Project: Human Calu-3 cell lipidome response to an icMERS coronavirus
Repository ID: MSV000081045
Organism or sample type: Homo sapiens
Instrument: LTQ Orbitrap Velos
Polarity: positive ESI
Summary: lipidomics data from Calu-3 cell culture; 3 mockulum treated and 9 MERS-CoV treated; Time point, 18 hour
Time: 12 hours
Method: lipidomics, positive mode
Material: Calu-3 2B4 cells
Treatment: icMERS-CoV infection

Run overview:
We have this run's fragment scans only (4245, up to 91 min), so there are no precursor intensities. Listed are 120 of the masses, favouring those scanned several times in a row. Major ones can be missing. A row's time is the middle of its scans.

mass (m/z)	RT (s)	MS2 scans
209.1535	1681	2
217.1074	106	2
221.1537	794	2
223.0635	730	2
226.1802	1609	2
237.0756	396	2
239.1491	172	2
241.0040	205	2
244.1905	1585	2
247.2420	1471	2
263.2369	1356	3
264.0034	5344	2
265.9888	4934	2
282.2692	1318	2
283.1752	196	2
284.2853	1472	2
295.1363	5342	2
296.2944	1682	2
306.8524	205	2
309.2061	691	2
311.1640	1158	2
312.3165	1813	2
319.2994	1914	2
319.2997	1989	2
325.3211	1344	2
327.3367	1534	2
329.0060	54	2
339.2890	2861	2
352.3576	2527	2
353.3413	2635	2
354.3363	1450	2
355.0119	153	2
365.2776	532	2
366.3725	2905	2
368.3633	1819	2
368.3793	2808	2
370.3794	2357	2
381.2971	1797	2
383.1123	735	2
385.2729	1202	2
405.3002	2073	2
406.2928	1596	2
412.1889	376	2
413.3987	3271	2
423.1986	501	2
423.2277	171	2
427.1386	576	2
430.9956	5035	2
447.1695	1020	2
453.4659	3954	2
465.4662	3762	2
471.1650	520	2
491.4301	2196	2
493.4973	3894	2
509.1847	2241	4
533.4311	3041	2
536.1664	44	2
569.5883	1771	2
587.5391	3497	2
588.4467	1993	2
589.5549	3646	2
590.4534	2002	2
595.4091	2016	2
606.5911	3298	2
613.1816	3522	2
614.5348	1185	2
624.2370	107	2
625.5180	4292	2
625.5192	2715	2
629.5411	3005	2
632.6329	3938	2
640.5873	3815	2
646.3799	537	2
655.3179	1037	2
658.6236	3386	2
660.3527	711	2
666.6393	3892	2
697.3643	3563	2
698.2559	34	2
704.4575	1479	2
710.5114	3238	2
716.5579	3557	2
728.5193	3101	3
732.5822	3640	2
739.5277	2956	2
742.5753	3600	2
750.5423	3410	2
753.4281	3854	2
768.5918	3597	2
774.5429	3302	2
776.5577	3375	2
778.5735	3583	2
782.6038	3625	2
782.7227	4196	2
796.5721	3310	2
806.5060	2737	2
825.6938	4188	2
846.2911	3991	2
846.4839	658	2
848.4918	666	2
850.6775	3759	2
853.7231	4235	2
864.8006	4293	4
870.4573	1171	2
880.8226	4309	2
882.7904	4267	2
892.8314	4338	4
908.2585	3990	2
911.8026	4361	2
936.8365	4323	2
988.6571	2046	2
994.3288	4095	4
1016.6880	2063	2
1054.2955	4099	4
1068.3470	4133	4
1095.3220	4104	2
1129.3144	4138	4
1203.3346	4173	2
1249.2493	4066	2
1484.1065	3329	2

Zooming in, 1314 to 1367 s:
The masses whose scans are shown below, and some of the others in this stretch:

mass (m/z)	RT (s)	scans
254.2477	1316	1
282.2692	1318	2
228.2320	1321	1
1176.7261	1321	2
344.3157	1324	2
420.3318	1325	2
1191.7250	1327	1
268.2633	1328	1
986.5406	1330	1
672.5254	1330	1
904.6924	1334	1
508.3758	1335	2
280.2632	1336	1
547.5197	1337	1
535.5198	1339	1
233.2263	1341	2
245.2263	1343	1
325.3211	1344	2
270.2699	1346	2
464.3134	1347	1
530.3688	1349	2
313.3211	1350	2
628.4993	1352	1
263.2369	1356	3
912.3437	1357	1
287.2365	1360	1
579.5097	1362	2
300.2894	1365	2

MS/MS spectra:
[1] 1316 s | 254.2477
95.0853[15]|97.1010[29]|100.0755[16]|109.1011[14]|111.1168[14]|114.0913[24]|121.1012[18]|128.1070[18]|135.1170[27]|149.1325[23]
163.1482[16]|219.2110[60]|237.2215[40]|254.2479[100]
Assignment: C16H32NO+; most likely C16H31NO as [M+H]+. No structure assigned. Confidence 0.91.
Assigned peaks: 254.2479 C16H32NO+ (precursor); 237.2215 C16H29O+; 219.2110 C16H27+; 135.1170 C10H15+; 128.1070 C7H14NO+; 121.1012 C9H13+; 114.0913 C6H12NO+; 111.1168 C8H15+; 109.1011 C8H13+; 100.0755 C5H10NO+; 97.1010 C7H13+; 95.0853 C7H11+

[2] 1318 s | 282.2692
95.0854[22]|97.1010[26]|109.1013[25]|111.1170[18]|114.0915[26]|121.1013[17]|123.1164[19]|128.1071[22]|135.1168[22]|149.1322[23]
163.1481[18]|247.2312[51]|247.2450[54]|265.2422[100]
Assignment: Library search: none. No confident formula. Precursor loses NH3 to 265.2422.

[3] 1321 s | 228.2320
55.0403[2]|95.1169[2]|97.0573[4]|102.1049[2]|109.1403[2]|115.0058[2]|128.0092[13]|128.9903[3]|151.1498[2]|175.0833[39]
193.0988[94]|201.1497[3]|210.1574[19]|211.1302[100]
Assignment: Best ion formula, uncertain: C14H30NO+. A better scan would help confirm this. Some main peaks are unassigned, so the spectrum may be mixed.

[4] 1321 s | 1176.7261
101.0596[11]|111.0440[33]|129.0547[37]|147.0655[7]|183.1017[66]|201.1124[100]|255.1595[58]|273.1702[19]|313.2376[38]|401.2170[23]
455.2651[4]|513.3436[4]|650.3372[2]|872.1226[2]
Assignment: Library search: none. No confident formula. Fragments with one fitting formula: 147.0655 C6H11O4+, 129.0547 C6H9O3+, 111.0440 C6H7O2+, 101.0596 C5H9O2+.

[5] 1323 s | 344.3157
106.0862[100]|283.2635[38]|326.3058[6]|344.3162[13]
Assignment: Tentatively N,N-bis(2-hydroxyethyl)hexadecanamide, CCCCCCCCCCCCCCCC(=O)N(CCO)CCO or a related isomer (C20H41NO3, [M+H]+). Confidence 0.57.
Assigned peaks: 344.3162 C20H42NO3+ (precursor); 326.3058 C20H40NO2+; 283.2635 C18H35O2+; 106.0862 C4H12NO2+

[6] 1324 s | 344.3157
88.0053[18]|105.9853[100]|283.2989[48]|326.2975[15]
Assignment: Composition C20H42NO3+; not identified further. Some main peaks are unassigned, so the spectrum may be mixed.

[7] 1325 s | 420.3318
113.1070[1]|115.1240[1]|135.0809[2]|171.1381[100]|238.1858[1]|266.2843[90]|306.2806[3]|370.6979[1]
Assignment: Best ion formula, uncertain: C22H46NO6+. Confidence 0.71.
Assigned peaks: 266.2843 C18H36N+; 171.1381 C10H19O2+
Chance of each structure for C22H42O6 [M+NH4]+: Triethylene glycol bis(2-ethylhexanoate), CCCCC(CC)C(=O)OCCOCCOCCOC(=O)C(CC)CCCC (0.17); none of these (0.83)

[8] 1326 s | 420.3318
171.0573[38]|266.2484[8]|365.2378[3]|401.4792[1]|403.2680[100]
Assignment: Best ion formula, uncertain: C22H46NO6+. A better scan would help confirm this. Some main peaks are unassigned, so the spectrum may be mixed.

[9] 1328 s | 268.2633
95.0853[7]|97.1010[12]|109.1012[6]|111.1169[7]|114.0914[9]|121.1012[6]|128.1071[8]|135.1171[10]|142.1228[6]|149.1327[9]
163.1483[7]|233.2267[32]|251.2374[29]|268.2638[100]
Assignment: A weak lead: FA 17:1 amide, C17H33NO, [M+H]+. Confidence 0.58.
Assigned peaks: 268.2638 C17H34NO+ (precursor); 251.2374 C17H31O+; 233.2267 C17H29+; 142.1228 C8H16NO+; 135.1171 C10H15+; 128.1071 C7H14NO+; 121.1012 C9H13+; 114.0914 C6H12NO+; 111.1169 C8H15+; 109.1012 C8H13+; 97.1010 C7H13+; 95.0853 C7H11+

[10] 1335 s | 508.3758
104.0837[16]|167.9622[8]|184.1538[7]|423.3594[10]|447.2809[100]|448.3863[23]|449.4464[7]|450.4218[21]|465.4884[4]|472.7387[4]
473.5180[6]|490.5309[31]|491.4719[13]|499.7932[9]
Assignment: Best ion formula, uncertain: C26H55NO6P+. Some main peaks are unassigned, so the spectrum may be mixed.

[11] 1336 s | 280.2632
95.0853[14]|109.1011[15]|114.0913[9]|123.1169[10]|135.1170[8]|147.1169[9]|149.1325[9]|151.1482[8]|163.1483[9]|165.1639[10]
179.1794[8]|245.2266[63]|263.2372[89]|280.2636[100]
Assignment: Composition C18H34NO+; not identified further. Confidence 1.00.
Assigned peaks: 280.2636 C18H34NO+ (precursor); 263.2372 C18H31O+; 245.2266 C18H29+; 179.1794 C13H23+; 165.1639 C12H21+; 163.1483 C12H19+; 151.1482 C11H19+; 149.1325 C11H17+; 147.1169 C11H15+; 135.1170 C10H15+; 123.1169 C9H15+; 114.0913 C6H12NO+; 109.1011 C8H13+; 95.0853 C7H11+

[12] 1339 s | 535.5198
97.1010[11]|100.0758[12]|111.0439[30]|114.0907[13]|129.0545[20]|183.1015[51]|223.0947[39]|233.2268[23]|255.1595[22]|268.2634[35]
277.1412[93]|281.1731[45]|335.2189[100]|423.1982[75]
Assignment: Composition C34H67N2O2+; not identified further. A better scan would help confirm this.

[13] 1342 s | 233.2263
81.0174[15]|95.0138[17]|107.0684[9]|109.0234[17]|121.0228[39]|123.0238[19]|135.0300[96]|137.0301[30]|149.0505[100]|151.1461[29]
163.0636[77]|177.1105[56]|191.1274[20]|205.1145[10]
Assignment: Composition C17H29+; not identified further. A better scan would help confirm this. Some main peaks are unassigned, so the spectrum may be mixed.

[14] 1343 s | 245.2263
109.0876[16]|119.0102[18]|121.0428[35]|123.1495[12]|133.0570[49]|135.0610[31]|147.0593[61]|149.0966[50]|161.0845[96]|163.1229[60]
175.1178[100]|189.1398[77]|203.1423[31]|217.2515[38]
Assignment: Best ion formula, uncertain: C18H29+. This ion alone may not settle the call. Some main peaks are unassigned, so the spectrum may be mixed.

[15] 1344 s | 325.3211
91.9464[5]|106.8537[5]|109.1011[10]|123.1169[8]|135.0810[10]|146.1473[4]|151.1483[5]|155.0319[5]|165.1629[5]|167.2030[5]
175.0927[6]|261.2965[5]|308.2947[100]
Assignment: C20H41N2O+; most likely C20H40N2O as [M+H]+. No structure assigned. Confidence 0.76.
Assigned peaks: 308.2947 C20H38NO+; 165.1629 C12H21+; 151.1483 C11H19+; 135.0810 C9H11O+; 123.1169 C9H15+; 109.1011 C8H13+

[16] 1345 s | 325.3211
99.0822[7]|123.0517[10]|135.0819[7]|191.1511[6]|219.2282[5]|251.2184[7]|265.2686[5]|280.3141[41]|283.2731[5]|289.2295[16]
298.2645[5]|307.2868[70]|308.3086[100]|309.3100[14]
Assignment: Composition C20H41N2O+; not identified further. A better scan would help confirm this.

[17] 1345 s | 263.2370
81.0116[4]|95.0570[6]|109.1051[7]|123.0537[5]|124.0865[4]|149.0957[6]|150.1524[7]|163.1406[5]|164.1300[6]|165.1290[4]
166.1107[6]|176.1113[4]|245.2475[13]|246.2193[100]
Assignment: Composition C18H31O+; not identified further. A better scan would help confirm this. Some main peaks are unassigned, so the spectrum may be mixed.

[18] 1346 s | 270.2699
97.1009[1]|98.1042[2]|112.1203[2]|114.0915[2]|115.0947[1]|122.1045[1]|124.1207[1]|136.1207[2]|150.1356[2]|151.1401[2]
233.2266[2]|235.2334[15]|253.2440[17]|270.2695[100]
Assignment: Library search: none. No confident formula. Precursor loses NH3 to 253.2440, H2O + NH3 to 235.2334.

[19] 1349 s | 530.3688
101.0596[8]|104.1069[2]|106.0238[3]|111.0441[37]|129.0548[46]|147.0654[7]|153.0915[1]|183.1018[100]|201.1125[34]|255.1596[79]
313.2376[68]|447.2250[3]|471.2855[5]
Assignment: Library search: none. Formula candidates: C28H52NO8+, score 0.90. If C28H52NO8+: assigned ions: 313.2376 C18H33O4+, 255.1596 C14H23O4+, 201.1125 C10H17O4+, 183.1018 C10H15O3+, 147.0654 C6H11O4+, 129.0548 C6H9O3+, 111.0441 C6H7O2+, 101.0596 C5H9O2+.

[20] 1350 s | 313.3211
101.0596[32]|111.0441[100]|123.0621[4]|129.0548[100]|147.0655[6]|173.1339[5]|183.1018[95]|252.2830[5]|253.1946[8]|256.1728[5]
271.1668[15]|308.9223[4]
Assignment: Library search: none. No confident formula. Fragments with one fitting formula: 111.0441 C6H7O2+, 101.0596 C5H9O2+.

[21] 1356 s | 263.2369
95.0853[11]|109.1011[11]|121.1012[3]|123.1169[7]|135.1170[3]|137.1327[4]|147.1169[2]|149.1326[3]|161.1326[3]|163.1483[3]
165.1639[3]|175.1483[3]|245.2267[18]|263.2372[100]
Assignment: Composition C18H31O+; not identified further. Confidence 1.00.
Assigned peaks: 263.2372 C18H31O+ (precursor); 245.2267 C18H29+; 175.1483 C13H19+; 165.1639 C12H21+; 163.1483 C12H19+; 161.1326 C12H17+; 149.1326 C11H17+; 147.1169 C11H15+; 137.1327 C10H17+; 135.1170 C10H15+; 123.1169 C9H15+; 121.1012 C9H13+; 109.1011 C8H13+; 95.0853 C7H11+

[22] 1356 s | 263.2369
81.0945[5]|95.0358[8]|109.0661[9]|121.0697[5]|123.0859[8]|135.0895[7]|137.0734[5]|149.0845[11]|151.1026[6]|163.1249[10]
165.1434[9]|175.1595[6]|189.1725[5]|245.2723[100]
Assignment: Composition C18H31O+; not identified further. A better scan would help confirm this. Some main peaks are unassigned, so the spectrum may be mixed.

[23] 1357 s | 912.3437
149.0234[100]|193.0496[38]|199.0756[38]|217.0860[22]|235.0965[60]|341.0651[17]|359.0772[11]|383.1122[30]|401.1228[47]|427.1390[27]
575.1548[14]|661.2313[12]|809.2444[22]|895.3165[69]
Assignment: C49H54NO16+; most likely C49H50O16 as [M+NH4]+. No structure assigned. Confidence 0.85.
Assigned peaks: 895.3165 C49H51O16+; 809.2444 C44H41O15+; 661.2313 C39H35NO9+•; 575.1548 C31H27O11+; 427.1390 C23H23O8+; 401.1228 C21H21O8+; 383.1122 C21H19O7+; 359.0772 C18H15O8+; 341.0651 C18H13O7+; 235.0965 C13H15O4+; 217.0860 C13H13O3+; 199.0756 C13H11O2+; 193.0496 C10H9O4+; 149.0234 C8H5O3+

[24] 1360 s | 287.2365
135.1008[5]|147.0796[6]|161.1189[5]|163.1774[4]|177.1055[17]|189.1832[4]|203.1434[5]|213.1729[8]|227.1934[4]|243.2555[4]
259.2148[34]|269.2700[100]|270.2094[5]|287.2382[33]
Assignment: Composition C20H31O+; not identified further. A better scan would help confirm this. Some main peaks are unassigned, so the spectrum may be mixed.

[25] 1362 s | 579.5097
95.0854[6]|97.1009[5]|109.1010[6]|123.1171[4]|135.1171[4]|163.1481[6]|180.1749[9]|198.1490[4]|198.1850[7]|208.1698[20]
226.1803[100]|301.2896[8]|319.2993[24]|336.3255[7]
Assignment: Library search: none. Formula candidates: C35H67N2O4+, score 0.75. If C35H67N2O4+: assigned ions: 336.3255 C22H42NO+, 319.2993 C22H39O+, 301.2896 C22H37+, 226.1803 C13H24NO2+, 208.1698 C13H22NO+, 198.1850 C12H24NO+, 180.1749 C12H22N+, 163.1481 C12H19+, 109.1010 C8H13+, 97.1009 C7H13+, 95.0854 C7H11+.

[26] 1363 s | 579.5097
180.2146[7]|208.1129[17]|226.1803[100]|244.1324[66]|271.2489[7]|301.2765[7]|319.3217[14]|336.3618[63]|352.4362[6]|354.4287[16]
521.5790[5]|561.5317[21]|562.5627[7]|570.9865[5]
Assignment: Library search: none. Formula candidates: C35H67N2O4+, score 0.64. The first would be C35H66N2O4 as [M+H]+. If C35H67N2O4+: fragment formulas: 336.3618 C23H46N+, 244.1324 C15H18NO2+, 226.1803 C13H24NO2+, 208.1129 C15H14N+.

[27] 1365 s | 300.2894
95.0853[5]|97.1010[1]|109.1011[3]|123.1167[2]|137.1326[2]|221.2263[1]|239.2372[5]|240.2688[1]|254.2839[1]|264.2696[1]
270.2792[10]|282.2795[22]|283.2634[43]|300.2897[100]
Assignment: [M+H]+ of C18H37NO2; probably Palmitoylethanolamide, CCCCCCCCCCCCCCCC(=O)NCCO or a near isomer. Confidence 0.73.
Assigned peaks: 300.2897 C18H38NO2+ (precursor); 283.2634 C18H35O2+; 282.2795 C18H36NO+; 270.2792 C17H36NO+; 239.2372 C16H31O+; 123.1167 C9H15+; 109.1011 C8H13+; 95.0853 C7H11+

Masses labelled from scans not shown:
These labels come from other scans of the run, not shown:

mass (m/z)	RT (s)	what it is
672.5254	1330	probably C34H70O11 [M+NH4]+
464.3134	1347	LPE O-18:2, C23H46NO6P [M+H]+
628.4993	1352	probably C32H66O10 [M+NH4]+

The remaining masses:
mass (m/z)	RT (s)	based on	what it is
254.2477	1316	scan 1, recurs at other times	probably C16H31NO [M+H]+ (perhaps background, or a peak's tail)
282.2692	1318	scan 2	unknown
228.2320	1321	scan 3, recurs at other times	tentatively C14H30NO+ (the spectrum may be mixed) (perhaps background, or a peak's tail)
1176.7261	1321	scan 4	unknown
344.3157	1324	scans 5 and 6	tentatively N,N-bis(2-hydroxyethyl)hexadecanamide or an isomer, C20H41NO3 [M+H]+, usually a lab contaminant
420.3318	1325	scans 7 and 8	tentatively C22H46NO6+
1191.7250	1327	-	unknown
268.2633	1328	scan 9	tentatively FA 17:1 amide, C17H33NO [M+H]+, usually a lab contaminant
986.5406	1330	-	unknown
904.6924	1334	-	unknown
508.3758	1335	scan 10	tentatively C26H55NO6P+ (the spectrum may be mixed)
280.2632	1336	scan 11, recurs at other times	C18H34NO+ (perhaps background, or a peak's tail)
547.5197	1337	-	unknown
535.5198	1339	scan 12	probably C34H67N2O2+
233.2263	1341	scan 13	probably C17H29+ (the spectrum may be mixed)
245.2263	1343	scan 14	tentatively C18H29+ (the spectrum may be mixed)
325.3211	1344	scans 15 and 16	probably C20H40N2O [M+H]+
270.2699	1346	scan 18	unknown
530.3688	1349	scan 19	unknown
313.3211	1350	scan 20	unknown
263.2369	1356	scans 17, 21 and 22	probably C18H31O+ (the spectrum may be mixed)
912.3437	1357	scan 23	probably C49H50O16 [M+NH4]+
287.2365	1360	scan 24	probably C20H31O+ (the spectrum may be mixed)
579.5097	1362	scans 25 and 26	unknown
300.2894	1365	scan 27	likely Palmitoylethanolamide or an isomer, C18H37NO2 [M+H]+